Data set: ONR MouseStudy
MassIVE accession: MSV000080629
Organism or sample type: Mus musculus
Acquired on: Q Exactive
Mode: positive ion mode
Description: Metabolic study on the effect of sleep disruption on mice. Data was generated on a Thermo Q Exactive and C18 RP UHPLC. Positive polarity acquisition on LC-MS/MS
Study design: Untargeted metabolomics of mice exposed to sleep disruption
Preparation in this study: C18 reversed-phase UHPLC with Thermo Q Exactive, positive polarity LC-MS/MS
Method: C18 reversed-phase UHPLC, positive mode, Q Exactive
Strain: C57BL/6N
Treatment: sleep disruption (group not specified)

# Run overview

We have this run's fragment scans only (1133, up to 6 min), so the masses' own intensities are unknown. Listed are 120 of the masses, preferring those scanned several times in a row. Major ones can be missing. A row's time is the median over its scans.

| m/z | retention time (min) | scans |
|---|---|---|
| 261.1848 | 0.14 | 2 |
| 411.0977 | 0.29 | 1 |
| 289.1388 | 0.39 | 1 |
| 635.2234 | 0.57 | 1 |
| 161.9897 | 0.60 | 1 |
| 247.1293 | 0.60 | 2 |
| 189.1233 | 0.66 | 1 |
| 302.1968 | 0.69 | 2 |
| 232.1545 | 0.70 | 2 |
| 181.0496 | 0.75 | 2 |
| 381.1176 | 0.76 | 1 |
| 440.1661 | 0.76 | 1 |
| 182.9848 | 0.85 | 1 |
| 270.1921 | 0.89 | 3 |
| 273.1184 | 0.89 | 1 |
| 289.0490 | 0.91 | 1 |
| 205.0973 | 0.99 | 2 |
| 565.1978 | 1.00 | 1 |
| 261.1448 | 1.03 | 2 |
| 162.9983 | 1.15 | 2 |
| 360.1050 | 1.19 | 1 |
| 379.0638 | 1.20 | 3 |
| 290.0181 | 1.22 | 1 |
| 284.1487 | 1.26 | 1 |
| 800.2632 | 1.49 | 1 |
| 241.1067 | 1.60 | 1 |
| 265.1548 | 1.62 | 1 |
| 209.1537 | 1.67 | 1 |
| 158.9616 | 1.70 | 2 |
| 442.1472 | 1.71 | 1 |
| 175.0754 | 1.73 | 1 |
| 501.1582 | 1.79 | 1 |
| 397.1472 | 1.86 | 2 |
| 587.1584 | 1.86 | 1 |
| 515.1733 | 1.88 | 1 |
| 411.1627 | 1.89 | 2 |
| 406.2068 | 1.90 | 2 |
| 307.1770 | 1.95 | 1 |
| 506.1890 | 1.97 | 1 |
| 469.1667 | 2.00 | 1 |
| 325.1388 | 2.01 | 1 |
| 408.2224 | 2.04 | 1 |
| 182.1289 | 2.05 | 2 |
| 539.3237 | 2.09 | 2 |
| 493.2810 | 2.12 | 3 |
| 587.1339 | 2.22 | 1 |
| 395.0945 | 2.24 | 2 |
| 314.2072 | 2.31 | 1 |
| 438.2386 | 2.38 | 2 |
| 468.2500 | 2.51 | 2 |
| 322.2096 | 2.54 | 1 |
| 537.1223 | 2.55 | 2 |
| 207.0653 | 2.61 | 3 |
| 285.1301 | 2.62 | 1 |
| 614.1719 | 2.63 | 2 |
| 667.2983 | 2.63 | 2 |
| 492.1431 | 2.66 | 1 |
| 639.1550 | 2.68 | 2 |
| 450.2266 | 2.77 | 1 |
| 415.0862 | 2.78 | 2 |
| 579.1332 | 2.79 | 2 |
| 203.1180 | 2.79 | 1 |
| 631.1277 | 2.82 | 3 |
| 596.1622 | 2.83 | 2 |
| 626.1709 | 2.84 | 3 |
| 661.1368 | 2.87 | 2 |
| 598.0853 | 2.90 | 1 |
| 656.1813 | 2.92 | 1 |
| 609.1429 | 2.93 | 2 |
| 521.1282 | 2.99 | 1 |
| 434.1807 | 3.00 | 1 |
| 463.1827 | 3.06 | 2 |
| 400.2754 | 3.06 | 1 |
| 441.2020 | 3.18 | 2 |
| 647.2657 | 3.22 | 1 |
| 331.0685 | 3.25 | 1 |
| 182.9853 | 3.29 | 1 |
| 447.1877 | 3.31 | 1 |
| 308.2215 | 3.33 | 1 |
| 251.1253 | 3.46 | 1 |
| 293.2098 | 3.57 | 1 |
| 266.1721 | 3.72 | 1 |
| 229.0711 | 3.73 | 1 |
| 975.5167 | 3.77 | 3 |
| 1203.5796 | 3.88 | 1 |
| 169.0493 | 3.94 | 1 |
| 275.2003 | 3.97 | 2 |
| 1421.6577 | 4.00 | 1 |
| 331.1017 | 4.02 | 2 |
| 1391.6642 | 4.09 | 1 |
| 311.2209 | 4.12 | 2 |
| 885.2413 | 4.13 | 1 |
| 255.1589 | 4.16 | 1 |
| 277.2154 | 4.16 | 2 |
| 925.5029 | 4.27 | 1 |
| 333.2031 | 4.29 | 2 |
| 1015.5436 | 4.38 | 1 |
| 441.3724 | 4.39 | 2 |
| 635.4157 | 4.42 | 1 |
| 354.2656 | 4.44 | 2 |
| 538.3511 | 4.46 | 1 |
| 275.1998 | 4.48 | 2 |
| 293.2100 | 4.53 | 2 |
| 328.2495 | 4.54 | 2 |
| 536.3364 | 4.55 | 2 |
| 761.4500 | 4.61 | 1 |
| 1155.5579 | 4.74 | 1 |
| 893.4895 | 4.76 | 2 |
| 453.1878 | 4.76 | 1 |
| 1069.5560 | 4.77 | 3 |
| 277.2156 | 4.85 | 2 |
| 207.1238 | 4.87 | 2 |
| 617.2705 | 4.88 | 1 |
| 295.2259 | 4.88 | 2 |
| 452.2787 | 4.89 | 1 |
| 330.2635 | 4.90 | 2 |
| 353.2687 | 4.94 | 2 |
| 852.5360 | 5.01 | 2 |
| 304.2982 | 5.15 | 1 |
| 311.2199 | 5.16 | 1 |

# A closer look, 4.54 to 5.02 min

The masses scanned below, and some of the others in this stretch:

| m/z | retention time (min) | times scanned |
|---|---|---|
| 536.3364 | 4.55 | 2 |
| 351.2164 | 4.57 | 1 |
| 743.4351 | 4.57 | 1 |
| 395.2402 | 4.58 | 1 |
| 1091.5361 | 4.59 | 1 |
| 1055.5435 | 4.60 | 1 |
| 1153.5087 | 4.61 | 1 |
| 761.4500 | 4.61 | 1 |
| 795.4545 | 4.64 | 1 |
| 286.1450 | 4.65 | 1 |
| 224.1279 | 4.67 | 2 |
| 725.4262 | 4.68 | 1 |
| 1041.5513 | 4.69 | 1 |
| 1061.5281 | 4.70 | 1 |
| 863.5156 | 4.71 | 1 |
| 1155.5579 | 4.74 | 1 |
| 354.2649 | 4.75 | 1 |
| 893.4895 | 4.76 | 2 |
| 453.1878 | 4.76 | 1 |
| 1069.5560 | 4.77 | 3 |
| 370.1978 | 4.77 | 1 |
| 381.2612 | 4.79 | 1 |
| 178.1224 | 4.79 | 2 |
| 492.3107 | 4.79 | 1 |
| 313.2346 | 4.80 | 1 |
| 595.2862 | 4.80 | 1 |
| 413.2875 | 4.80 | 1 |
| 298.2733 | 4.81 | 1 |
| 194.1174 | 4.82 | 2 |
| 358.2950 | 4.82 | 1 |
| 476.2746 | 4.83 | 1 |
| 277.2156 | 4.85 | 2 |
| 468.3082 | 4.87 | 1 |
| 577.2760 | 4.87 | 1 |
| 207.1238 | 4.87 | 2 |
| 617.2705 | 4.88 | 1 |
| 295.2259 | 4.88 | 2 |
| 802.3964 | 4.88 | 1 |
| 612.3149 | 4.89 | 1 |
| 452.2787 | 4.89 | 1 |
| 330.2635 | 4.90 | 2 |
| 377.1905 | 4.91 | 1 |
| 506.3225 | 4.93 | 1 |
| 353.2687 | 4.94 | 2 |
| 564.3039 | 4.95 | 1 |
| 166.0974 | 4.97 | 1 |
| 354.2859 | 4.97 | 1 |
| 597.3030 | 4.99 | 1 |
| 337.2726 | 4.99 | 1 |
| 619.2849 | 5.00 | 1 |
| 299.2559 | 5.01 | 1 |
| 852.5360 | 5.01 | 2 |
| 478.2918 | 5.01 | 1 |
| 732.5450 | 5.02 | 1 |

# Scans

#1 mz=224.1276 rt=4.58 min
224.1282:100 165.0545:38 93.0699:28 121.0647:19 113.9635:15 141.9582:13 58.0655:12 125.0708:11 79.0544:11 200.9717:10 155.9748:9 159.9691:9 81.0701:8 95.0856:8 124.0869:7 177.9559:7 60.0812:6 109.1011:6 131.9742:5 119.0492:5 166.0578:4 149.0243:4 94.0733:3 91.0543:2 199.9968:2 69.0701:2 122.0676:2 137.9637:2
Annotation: Ion formula C12H18NO3+; adduct and structure open.
Peak formulas, by exact mass: 58.0655 = C3H8N+ loss of C9H10O3; 60.0812 = C3H10N+ loss of C9H8O3; 69.0701 = C5H9+ loss of C7H9NO3; 79.0544 = C6H7+ loss of C6H11NO3; 81.0701 = C6H9+ loss of C6H9NO3; 91.0543 = C7H7+ loss of C5H11NO3; 93.0699 = C7H9+ loss of C5H9NO3; 95.0856 = C7H11+ loss of C5H7NO3; 109.1011 = C8H13+ loss of C4H5NO3; 119.0492 = C8H7O+ loss of C4H11NO2; 121.0647 = C8H9O+ loss of C4H9NO2; 165.0545 = C9H9O3+ loss of C3H9N; 224.1282 = precursor

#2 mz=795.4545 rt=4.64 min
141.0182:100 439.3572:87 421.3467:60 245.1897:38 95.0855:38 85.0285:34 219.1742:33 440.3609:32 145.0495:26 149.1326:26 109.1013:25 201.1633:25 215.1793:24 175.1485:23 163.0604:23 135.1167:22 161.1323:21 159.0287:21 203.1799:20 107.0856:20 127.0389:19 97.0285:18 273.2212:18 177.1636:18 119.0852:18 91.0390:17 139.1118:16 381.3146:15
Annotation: Ion C42H67O14+, likely [M+H]+ of C42H66O14; structure open.
Possible structures for C42H66O14 [M+H]+ (probability): CC1(C)CC(=O)C2(C)CCC3(C)C(=CCC4C5(C)CCC(OC6OC(C(=O)O)C(O)C(O)C6OC6OC(CO)C(O)C(O)C6O)C(C)(CO)C5CCC43C)C2C1, p=14%; not listed, p=86%
Peak formulas, by exact mass: 85.0285 = C4H5O2+; 91.0390 = C3H7O3+; 95.0855 = C7H11+; 97.0285 = C5H5O2+; 107.0856 = C8H11+; 109.1013 = C8H13+; 119.0852 = C9H11+; 127.0389 = C6H7O3+; 135.1167 = C10H15+; 139.1118 = C9H15O+; 141.0182 = C6H5O4+; 145.0495 = C6H9O4+; 149.1326 = C11H17+; 159.0287 = C6H7O5+; 161.1323 = C12H17+; 163.0604 = C6H11O5+; 175.1485 = C13H19+; 177.1636 = C13H21+; 201.1633 = C15H21+; 203.1799 = C15H23+; 215.1793 = C16H23+; 219.1742 = C15H23O+; 245.1897 = C17H25O+; 273.2212 = C19H29O+; 381.3146 = C27H41O+; 421.3467 = C30H45O+; 439.3572 = C30H47O2+

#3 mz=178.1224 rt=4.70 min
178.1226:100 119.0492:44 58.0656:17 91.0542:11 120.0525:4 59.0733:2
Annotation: Ion formula C11H16NO+; adduct and structure open.
Possible structures for C11H16NO [M]+ (probability): (3-formylphenyl)methyl-trimethylazanium, C[N+](C)(C)Cc1cccc(C=O)c1, p=34%; (2-formylphenyl)methyl-trimethylazanium, C[N+](C)(C)Cc1ccccc1C=O, p=27%; trimethyl(phenacyl)azanium, C[N+](C)(C)CC(=O)c1ccccc1, p=16%; (4-formylphenyl)methyl-trimethylazanium, C[N+](C)(C)Cc1ccc(C=O)cc1, p=4%; not listed, p=19%
Peak formulas, by exact mass: 58.0656 = C3H8N+ loss of C8H8O; 91.0542 = C7H7+ loss of C4H9NO; 119.0492 = C8H7O+ loss of C3H9N; 178.1226 = precursor

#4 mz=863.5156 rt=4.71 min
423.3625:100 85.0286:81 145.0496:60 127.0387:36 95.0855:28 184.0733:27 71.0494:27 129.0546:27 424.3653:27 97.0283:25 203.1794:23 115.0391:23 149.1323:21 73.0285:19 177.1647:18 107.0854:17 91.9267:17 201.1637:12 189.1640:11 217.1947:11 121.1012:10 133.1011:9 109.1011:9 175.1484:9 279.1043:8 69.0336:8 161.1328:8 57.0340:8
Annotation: Small ions: 161.1328 C12H17+, 149.1323 C11H17+, 133.1011 C10H13+, 121.1012 C9H13+, 115.0391 C5H7O3+, 109.1011 C8H13+, 107.0854 C8H11+, 95.0855 C7H11+, 85.0286 C4H5O2+, 73.0285 C3H5O2+, 71.0494 C4H7O+, 57.0340 C3H5O+. Formula: undetermined. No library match.

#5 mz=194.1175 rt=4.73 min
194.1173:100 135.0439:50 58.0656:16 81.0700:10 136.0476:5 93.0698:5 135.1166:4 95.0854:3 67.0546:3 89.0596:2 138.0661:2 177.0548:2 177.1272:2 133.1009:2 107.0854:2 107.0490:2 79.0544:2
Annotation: Ion formula C11H16NO2+; adduct and structure open.
Peak formulas, by exact mass: 58.0656 = C3H8N+ loss of C8H8O2; 67.0546 = C5H7+ loss of C6H9NO2; 81.0700 = C6H9+ loss of C5H7NO2; 93.0698 = C7H9+ loss of C4H7NO2; 95.0854 = C7H11+ loss of C4H5NO2; 135.0439 = C8H7O2+ loss of C3H9N; 135.1166 = C10H15+ loss of CHNO2; 194.1173 = precursor

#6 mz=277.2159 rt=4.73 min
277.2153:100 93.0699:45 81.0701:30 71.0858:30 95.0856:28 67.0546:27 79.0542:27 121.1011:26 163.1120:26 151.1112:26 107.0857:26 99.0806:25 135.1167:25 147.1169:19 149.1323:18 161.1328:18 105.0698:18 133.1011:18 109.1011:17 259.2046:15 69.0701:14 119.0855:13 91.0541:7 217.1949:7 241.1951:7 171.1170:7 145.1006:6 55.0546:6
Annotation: Ion formula C18H29O2+; adduct and structure open.
Peak formulas, by exact mass: 55.0546 = C4H7+; 67.0546 = C5H7+; 69.0701 = C5H9+; 71.0858 = C5H11+; 79.0542 = C6H7+ loss of C12H22O2; 81.0701 = C6H9+ loss of C12H20O2; 91.0541 = C7H7+ loss of C11H22O2; 93.0699 = C7H9+ loss of C11H20O2; 95.0856 = C7H11+ loss of C11H18O2; 99.0806 = C6H11O+ loss of C12H18O; 105.0698 = C8H9+ loss of C10H20O2; 107.0857 = C8H11+ loss of C10H18O2; 109.1011 = C8H13+ loss of C10H16O2; 119.0855 = C9H11+ loss of C9H18O2; 121.1011 = C9H13+ loss of C9H16O2; 133.1011 = C10H13+ loss of C8H16O2; 135.1167 = C10H15+ loss of C8H14O2; 145.1006 = C11H13+ loss of C7H16O2; 147.1169 = C11H15+ loss of C7H14O2; 149.1323 = C11H17+ loss of C7H12O2; 151.1112 = C10H15O+ loss of C8H14O; 161.1328 = C12H17+ loss of C6H12O2; 163.1120 = C11H15O+ loss of C7H14O; 217.1949 = C16H25+ loss of C2H4O2; 241.1951 = C18H25+ loss of 2 H2O; 259.2046 = C18H27O+ loss of H2O; 277.2153 = precursor

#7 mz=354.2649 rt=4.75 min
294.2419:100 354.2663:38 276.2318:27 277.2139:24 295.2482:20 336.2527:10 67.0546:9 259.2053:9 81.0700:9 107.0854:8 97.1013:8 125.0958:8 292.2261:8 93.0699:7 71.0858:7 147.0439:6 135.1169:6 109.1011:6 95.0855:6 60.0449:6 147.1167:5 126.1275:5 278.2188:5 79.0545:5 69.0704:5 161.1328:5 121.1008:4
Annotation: Ion formula C20H36NO4+; adduct and structure open.
Peak formulas, by exact mass: 60.0449 = C2H6NO+; 67.0546 = C5H7+; 69.0704 = C5H9+; 71.0858 = C5H11+; 79.0545 = C6H7+; 81.0700 = C6H9+; 93.0699 = C7H9+; 95.0855 = C7H11+; 97.1013 = C7H13+; 107.0854 = C8H11+; 109.1011 = C8H13+; 121.1008 = C9H13+; 125.0958 = C8H13O+; 126.1275 = C8H16N+; 135.1169 = C10H15+; 147.0439 = C9H7O2+; 147.1167 = C11H15+; 161.1328 = C12H17+ loss of C8H19NO4; 259.2053 = C18H27O+; 276.2318 = C18H30NO+ loss of C2H6O3; 292.2261 = C18H30NO2+ loss of C2H6O2; 294.2419 = C18H32NO2+ loss of C2H4O2; 336.2527 = C20H34NO3+ loss of H2O; 354.2663 = precursor

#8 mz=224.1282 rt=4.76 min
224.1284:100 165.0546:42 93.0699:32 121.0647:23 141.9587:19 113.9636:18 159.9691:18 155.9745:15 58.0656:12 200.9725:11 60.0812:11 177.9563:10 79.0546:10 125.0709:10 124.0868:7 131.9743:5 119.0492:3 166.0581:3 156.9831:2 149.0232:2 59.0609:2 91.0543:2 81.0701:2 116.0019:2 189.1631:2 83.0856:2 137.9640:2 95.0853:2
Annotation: Ion formula C12H18NO3+; adduct and structure open.
Peak formulas, by exact mass: 58.0656 = C3H8N+ loss of C9H10O3; 60.0812 = C3H10N+ loss of C9H8O3; 79.0546 = C6H7+ loss of C6H11NO3; 81.0701 = C6H9+ loss of C6H9NO3; 83.0856 = C6H11+ loss of C6H7NO3; 91.0543 = C7H7+ loss of C5H11NO3; 93.0699 = C7H9+ loss of C5H9NO3; 119.0492 = C8H7O+ loss of C4H11NO2; 121.0647 = C8H9O+ loss of C4H9NO2; 165.0546 = C9H9O3+ loss of C3H9N; 224.1284 = precursor

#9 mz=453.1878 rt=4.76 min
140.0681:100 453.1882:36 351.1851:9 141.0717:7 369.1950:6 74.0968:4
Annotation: Ion formula probably C24H30NaO7+. Another ion of the same compound would help confirm this. Much of the strong signal is not assigned to this ion.

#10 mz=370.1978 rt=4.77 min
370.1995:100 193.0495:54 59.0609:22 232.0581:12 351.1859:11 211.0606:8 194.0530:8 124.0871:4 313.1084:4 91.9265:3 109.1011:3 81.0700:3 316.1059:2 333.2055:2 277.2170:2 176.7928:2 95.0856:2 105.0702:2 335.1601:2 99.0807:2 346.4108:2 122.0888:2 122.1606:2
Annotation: Ion formula probably C20H29NNaO4+. Another ion of the same compound would help confirm this.
Peak formulas, by exact mass: 81.0700 = C6H9+; 95.0856 = C7H11+; 105.0702 = C8H9+; 109.1011 = C8H13+; 193.0495 = C10H9O4+ loss of C10H20NNa; 211.0606 = C11H10NNaO2+•; 232.0581 = C10H11NNaO4+ loss of C10H18; 277.2170 = C18H29O2+ loss of C2NNaO2; 333.2055 = C20H29O4+ loss of NNa; 370.1995 = precursor

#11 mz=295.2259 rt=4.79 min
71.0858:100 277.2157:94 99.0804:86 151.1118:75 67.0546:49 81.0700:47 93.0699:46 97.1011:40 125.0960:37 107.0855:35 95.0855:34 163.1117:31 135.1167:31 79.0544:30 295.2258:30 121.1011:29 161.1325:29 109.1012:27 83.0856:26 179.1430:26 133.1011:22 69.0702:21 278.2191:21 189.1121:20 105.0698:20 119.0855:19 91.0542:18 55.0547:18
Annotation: Ion formula C18H31O3+; adduct and structure open.
Peak formulas, by exact mass: 55.0547 = C4H7+; 67.0546 = C5H7+; 69.0702 = C5H9+; 71.0858 = C5H11+; 79.0544 = C6H7+; 81.0700 = C6H9+; 83.0856 = C6H11+; 91.0542 = C7H7+; 93.0699 = C7H9+; 95.0855 = C7H11+; 97.1011 = C7H13+ loss of C11H18O3; 99.0804 = C6H11O+ loss of C12H20O2; 105.0698 = C8H9+ loss of C10H22O3; 107.0855 = C8H11+ loss of C10H20O3; 109.1012 = C8H13+ loss of C10H18O3; 119.0855 = C9H11+ loss of C9H20O3; 121.1011 = C9H13+ loss of C9H18O3; 125.0960 = C8H13O+ loss of C10H18O2; 133.1011 = C10H13+ loss of C8H18O3; 135.1167 = C10H15+ loss of C8H16O3; 151.1118 = C10H15O+ loss of C8H16O2; 161.1325 = C12H17+ loss of C6H14O3; 163.1117 = C11H15O+ loss of C7H16O2; 179.1430 = C12H19O+ loss of C6H12O2; 277.2157 = C18H29O2+ loss of H2O; 295.2258 = precursor

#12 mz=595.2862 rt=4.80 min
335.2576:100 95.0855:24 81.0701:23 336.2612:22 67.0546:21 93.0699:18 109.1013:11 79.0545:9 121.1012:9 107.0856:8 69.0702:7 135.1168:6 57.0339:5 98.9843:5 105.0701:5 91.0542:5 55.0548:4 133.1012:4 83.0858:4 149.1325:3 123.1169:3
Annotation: Probably LPI 18:3, C27H47O12P, as [M+H]+.
Peak formulas, by exact mass: 55.0548 = C4H7+; 57.0339 = C3H5O+; 67.0546 = C5H7+; 69.0702 = C5H9+; 79.0545 = C6H7+; 81.0701 = C6H9+; 91.0542 = C7H7+; 93.0699 = C7H9+; 95.0855 = C7H11+; 98.9843 = H4O4P+; 105.0701 = C8H9+; 107.0856 = C8H11+; 109.1013 = C8H13+; 121.1012 = C9H13+; 135.1168 = C10H15+; 335.2576 = C21H35O3+

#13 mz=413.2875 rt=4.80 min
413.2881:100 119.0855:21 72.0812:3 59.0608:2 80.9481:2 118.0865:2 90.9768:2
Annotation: Small ions: 119.0855 C9H11+, 118.0865 C5H12NO2+, 72.0812 C4H10N+, 59.0608 C2H7N2+. Formula: undetermined. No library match.

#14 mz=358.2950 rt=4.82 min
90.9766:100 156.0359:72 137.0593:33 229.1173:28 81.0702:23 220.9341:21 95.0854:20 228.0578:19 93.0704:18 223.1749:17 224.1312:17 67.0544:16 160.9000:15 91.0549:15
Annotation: Ion formula probably C20H40NO4+.

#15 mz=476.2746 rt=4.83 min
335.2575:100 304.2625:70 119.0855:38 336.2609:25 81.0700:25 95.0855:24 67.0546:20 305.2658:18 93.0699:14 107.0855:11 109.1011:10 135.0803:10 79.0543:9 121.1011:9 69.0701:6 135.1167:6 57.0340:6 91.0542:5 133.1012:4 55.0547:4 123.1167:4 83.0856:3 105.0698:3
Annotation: lysophosphatidylethanolamine; LPE 18:3; C23H42NO7P; [M+H]+. The chain is known only by its carbons and double bonds.
Peak formulas, by exact mass: 55.0547 = C4H7+; 57.0340 = C3H5O+; 67.0546 = C5H7+; 69.0701 = C5H9+; 79.0543 = C6H7+; 81.0700 = C6H9+; 91.0542 = C7H7+; 93.0699 = C7H9+; 95.0855 = C7H11+; 107.0855 = C8H11+; 109.1011 = C8H13+; 119.0855 = C9H11+; 121.1011 = C9H13+; 133.1012 = C10H13+; 135.0803 = C9H11O+; 135.1167 = C10H15+; 304.2625 = C20H34NO+ loss of C3H9O6P; 335.2575 = C21H35O3+ loss of C2H8NO4P

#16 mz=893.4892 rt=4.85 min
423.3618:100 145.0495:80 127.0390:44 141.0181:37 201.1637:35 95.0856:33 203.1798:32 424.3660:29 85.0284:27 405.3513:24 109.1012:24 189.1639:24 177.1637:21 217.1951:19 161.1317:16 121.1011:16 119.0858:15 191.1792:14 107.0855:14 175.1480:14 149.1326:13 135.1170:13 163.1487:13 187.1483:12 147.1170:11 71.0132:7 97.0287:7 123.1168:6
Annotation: Ion formula probably C47H73O16+.
Peak formulas, by exact mass: 71.0132 = C3H3O2+; 85.0284 = C4H5O2+; 95.0856 = C7H11+; 97.0287 = C5H5O2+; 107.0855 = C8H11+; 109.1012 = C8H13+; 119.0858 = C9H11+; 121.1011 = C9H13+; 123.1168 = C9H15+; 127.0390 = C6H7O3+; 135.1170 = C10H15+; 141.0181 = C6H5O4+; 145.0495 = C6H9O4+; 147.1170 = C11H15+; 149.1326 = C11H17+; 161.1317 = C12H17+; 163.1487 = C12H19+; 175.1480 = C13H19+; 177.1637 = C13H21+; 187.1483 = C14H19+; 189.1639 = C14H21+; 191.1792 = C14H23+; 201.1637 = C15H21+; 203.1798 = C15H23+; 217.1951 = C16H25+; 405.3513 = C30H45+; 423.3618 = C30H47O+

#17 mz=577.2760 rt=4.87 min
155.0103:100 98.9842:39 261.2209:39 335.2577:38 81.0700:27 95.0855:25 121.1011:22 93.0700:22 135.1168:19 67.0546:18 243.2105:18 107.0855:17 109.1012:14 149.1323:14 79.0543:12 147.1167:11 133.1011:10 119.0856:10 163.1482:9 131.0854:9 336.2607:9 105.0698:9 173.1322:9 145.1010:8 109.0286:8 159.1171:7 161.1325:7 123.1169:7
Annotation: Ion formula probably C27H46O11P+.
Peak formulas, by exact mass: 67.0546 = C5H7+; 79.0543 = C6H7+; 81.0700 = C6H9+; 93.0700 = C7H9+; 95.0855 = C7H11+; 98.9842 = H4O4P+; 105.0698 = C8H9+; 107.0855 = C8H11+; 109.0286 = C6H5O2+; 109.1012 = C8H13+; 119.0856 = C9H11+; 121.1011 = C9H13+; 123.1169 = C9H15+; 131.0854 = C10H11+; 133.1011 = C10H13+; 135.1168 = C10H15+; 145.1010 = C11H13+; 147.1167 = C11H15+; 149.1323 = C11H17+; 155.0103 = C3H8O5P+; 159.1171 = C12H15+; 161.1325 = C12H17+; 163.1482 = C12H19+; 173.1322 = C13H17+; 243.2105 = C18H27+; 261.2209 = C18H29O+; 335.2577 = C21H35O3+

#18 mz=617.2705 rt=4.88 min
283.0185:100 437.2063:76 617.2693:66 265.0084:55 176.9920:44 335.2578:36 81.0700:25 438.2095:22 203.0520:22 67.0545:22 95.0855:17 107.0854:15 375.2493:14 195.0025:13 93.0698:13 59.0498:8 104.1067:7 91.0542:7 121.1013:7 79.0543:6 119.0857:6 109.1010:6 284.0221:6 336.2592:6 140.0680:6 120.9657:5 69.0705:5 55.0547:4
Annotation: Appears at about the same time as scan 12, and the two masses fit one molecule, C27H47O12P, as [M+H]+ there and [M+Na]+ here. A weak lead: LPI 18:3, C27H47O12P, [M+Na]+.
Peak formulas, by exact mass: 55.0547 = C4H7+; 59.0498 = C3H7O+; 67.0545 = C5H7+; 69.0705 = C5H9+; 79.0543 = C6H7+; 81.0700 = C6H9+; 91.0542 = C7H7+; 93.0698 = C7H9+; 95.0855 = C7H11+; 107.0854 = C8H11+; 109.1010 = C8H13+; 119.0857 = C9H11+; 121.1013 = C9H13+; 176.9920 = C3H7NaO5P+; 195.0025 = C3H9NaO6P+; 203.0520 = C6H12NaO6+; 265.0084 = C6H11NaO8P+; 283.0185 = C6H13NaO9P+; 335.2578 = C21H35O3+; 375.2493 = C21H36NaO4+; 437.2063 = C21H35NaO6P+ loss of C6H12O6; 617.2693 = precursor

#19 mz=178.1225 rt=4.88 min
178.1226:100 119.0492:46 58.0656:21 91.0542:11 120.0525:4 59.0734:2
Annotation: Ion formula C11H16NO+; adduct and structure open.
Possible structures for C11H16NO [M]+ (probability): (3-formylphenyl)methyl-trimethylazanium, C[N+](C)(C)Cc1cccc(C=O)c1, p=34%; (2-formylphenyl)methyl-trimethylazanium, C[N+](C)(C)Cc1ccccc1C=O, p=27%; trimethyl(phenacyl)azanium, C[N+](C)(C)CC(=O)c1ccccc1, p=16%; (4-formylphenyl)methyl-trimethylazanium, C[N+](C)(C)Cc1ccc(C=O)cc1, p=4%; not listed, p=19%
Peak formulas, by exact mass: 58.0656 = C3H8N+ loss of C8H8O; 91.0542 = C7H7+ loss of C4H9NO; 119.0492 = C8H7O+ loss of C3H9N; 178.1226 = precursor

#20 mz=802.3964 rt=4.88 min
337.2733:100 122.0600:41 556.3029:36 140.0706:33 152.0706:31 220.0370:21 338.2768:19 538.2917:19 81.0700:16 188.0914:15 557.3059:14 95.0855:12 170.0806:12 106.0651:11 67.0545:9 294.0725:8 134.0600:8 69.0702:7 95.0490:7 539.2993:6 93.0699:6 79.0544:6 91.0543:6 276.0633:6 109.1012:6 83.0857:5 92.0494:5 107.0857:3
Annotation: Small ions: 109.1012 C8H13+, 106.0651 C7H8N+, 95.0855 C7H11+, 93.0699 C7H9+, 91.0543 C7H7+, 83.0857 C6H11+, 81.0700 C6H9+, 79.0544 C6H7+, 69.0702 C5H9+, 67.0545 C5H7+. Formula: undetermined. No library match.

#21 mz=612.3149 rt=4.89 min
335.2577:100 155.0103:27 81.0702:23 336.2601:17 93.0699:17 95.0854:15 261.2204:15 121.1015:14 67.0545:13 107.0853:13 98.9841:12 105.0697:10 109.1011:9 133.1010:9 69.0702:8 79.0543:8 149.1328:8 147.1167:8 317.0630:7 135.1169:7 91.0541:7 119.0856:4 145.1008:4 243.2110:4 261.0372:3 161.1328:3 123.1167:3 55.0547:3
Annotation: Small ions: 149.1328 C11H17+, 147.1167 C11H15+, 135.1169 C10H15+, 133.1010 C10H13+, 121.1015 C9H13+, 109.1011 C8H13+, 107.0853 C8H11+, 105.0697 C8H9+, 95.0854 C7H11+, 93.0699 C7H9+, 91.0541 C7H7+, 81.0702 C6H9+, 79.0543 C6H7+, 69.0702 C5H9+, 67.0545 C5H7+. Ranked ion formulas (unconfirmed): C27H51NO12P+, score 0.45. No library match.

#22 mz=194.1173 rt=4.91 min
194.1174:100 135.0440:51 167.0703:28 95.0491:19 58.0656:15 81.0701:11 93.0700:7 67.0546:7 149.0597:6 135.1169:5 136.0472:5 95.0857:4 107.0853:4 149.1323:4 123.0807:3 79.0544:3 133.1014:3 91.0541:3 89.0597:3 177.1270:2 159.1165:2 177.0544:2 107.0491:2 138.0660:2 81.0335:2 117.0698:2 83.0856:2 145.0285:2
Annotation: Ion formula C11H16NO2+; adduct and structure open.
Peak formulas, by exact mass: 58.0656 = C3H8N+ loss of C8H8O2; 67.0546 = C5H7+ loss of C6H9NO2; 79.0544 = C6H7+ loss of C5H9NO2; 81.0335 = C5H5O+ loss of C6H11NO; 81.0701 = C6H9+ loss of C5H7NO2; 91.0541 = C7H7+ loss of C4H9NO2; 93.0700 = C7H9+ loss of C4H7NO2; 95.0491 = C6H7O+ loss of C5H9NO; 95.0857 = C7H11+ loss of C4H5NO2; 107.0491 = C7H7O+ loss of C4H9NO; 107.0853 = C8H11+ loss of C3H5NO2; 123.0807 = C8H11O+ loss of C3H5NO; 133.1014 = C10H13+ loss of CH3NO2; 135.0440 = C8H7O2+ loss of C3H9N; 135.1169 = C10H15+ loss of CHNO2; 149.0597 = C9H9O2+ loss of C2H7N; 194.1174 = precursor

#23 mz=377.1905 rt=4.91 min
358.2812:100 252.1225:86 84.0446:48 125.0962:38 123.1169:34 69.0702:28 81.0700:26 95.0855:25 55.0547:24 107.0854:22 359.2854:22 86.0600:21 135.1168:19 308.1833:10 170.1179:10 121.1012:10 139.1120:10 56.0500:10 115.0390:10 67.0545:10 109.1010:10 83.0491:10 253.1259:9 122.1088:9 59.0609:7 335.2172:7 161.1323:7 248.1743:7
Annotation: Small ions: 170.1179 C9H16NO2+, 161.1323 C12H17+, 139.1120 C9H15O+, 135.1168 C10H15+, 123.1169 C9H15+, 121.1012 C9H13+, 115.0390 C5H7O3+, 109.1010 C8H13+, 107.0854 C8H11+, 95.0855 C7H11+, 86.0600 C4H8NO+, 84.0446 C4H6NO+, 81.0700 C6H9+, 69.0702 C5H9+, 67.0545 C5H7+, 59.0609 C2H7N2+, 56.0500 C3H6N+, 55.0547 C4H7+. Formula: undetermined. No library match.

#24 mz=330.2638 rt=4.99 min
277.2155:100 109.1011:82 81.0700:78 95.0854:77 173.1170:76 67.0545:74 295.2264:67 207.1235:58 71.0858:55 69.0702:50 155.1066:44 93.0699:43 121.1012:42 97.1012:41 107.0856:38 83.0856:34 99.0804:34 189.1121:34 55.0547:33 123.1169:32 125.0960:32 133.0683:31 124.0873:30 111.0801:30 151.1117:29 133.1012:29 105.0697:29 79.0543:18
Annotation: Ion C18H36NO4+, likely [M+NH4]+ of C18H32O4; structure open.
Peak formulas, by exact mass: 55.0547 = C4H7+; 67.0545 = C5H7+; 69.0702 = C5H9+; 71.0858 = C5H11+; 79.0543 = C6H7+; 81.0700 = C6H9+; 83.0856 = C6H11+; 93.0699 = C7H9+; 95.0854 = C7H11+; 97.1012 = C7H13+; 99.0804 = C6H11O+; 105.0697 = C8H9+; 107.0856 = C8H11+; 109.1011 = C8H13+; 111.0801 = C7H11O+; 121.1012 = C9H13+; 123.1169 = C9H15+; 125.0960 = C8H13O+; 133.1012 = C10H13+; 151.1117 = C10H15O+; 155.1066 = C9H15O2+ loss of C9H21NO2; 173.1170 = C9H17O3+ loss of C9H19NO; 189.1121 = C9H17O4+ loss of C9H19N; 277.2155 = C18H29O2+ loss of 2 H2O + NH3; 295.2264 = C18H31O3+ loss of H2O + NH3

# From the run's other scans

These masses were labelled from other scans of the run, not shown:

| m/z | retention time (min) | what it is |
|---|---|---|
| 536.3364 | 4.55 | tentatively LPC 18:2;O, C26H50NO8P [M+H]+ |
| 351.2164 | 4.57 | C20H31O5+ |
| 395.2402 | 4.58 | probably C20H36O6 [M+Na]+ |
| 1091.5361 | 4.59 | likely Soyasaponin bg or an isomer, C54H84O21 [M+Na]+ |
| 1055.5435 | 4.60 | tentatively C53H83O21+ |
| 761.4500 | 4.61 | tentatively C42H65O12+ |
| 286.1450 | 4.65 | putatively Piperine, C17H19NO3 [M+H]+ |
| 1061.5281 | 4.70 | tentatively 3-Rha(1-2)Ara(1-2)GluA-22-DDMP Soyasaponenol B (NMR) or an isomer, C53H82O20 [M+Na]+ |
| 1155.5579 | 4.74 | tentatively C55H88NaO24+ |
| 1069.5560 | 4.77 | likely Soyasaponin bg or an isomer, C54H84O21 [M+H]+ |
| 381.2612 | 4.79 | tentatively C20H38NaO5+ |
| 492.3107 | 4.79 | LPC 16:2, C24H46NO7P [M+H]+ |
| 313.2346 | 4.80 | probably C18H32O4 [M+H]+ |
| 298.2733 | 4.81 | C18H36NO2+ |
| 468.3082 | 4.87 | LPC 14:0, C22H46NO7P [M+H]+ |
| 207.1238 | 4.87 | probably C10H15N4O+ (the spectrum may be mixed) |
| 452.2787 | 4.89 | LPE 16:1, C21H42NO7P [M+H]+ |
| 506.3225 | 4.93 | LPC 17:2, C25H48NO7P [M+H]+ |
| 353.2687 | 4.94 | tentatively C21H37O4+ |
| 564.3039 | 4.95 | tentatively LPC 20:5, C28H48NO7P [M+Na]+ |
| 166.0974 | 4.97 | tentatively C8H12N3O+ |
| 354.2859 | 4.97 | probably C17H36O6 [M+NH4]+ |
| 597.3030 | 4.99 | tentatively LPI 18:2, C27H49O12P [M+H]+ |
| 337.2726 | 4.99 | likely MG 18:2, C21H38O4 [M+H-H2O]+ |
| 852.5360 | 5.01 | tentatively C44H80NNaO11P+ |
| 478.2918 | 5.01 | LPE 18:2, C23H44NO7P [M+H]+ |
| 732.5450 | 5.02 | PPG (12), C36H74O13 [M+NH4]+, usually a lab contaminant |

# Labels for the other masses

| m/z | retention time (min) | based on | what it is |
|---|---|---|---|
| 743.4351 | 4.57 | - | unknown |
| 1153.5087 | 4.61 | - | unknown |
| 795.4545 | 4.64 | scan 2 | probably C42H66O14 [M+H]+ |
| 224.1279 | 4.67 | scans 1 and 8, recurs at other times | C12H18NO3+ (perhaps background, or a peak's tail) |
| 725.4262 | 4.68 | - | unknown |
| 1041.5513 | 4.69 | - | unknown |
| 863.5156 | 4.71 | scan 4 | unknown |
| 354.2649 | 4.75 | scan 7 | C20H36NO4+ |
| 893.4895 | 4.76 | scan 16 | tentatively C47H73O16+ |
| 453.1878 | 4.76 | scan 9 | tentatively C24H30NaO7+ (the spectrum may be mixed) |
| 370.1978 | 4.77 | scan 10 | tentatively C20H29NNaO4+ |
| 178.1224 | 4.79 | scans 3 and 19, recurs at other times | C11H16NO+ (perhaps background, or a peak's tail) |
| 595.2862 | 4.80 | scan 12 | likely LPI 18:3, C27H47O12P [M+H]+ |
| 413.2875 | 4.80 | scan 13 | unknown |
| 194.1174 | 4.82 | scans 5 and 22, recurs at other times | C11H16NO2+ (perhaps background, or a peak's tail) |
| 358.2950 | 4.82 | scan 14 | tentatively C20H40NO4+ |
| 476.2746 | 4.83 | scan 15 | LPE 18:3, C23H42NO7P [M+H]+ |
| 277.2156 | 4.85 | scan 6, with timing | probably [M+H-2H2O]+ of the molecule that gives 330.2635 (C18H32O4) |
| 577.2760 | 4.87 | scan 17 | tentatively C27H46O11P+ |
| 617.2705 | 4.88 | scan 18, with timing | probably [M+Na]+ of the molecule that gives 595.2862 (likely LPI 18:3) |
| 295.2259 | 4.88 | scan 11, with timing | probably [M+H-H2O]+ of the molecule that gives 330.2635 (C18H32O4) |
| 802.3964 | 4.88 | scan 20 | unknown |
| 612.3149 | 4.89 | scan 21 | unknown |
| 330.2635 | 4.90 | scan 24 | probably C18H32O4 [M+NH4]+ |
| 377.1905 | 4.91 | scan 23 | unknown |
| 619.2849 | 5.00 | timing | probably [M+Na]+ of the molecule that gives 597.3030 (tentatively LPI 18:2) |
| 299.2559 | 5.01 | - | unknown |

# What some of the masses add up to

- At 4.80 min, 2 masses probably come from one molecule, likely LPI 18:3 (C27H47O12P): 595.2862 [M+H]+ and 617.2705 [M+Na]+.
- At 4.90 min, 3 masses probably come from one molecule, C18H32O4: 330.2635 [M+NH4]+, 295.2259 [M+H-H2O]+ and 277.2156 [M+H-2H2O]+.
- At 4.99 min, 2 masses probably come from one molecule, tentatively LPI 18:2 (C27H49O12P): 597.3030 [M+H]+ and 619.2849 [M+Na]+.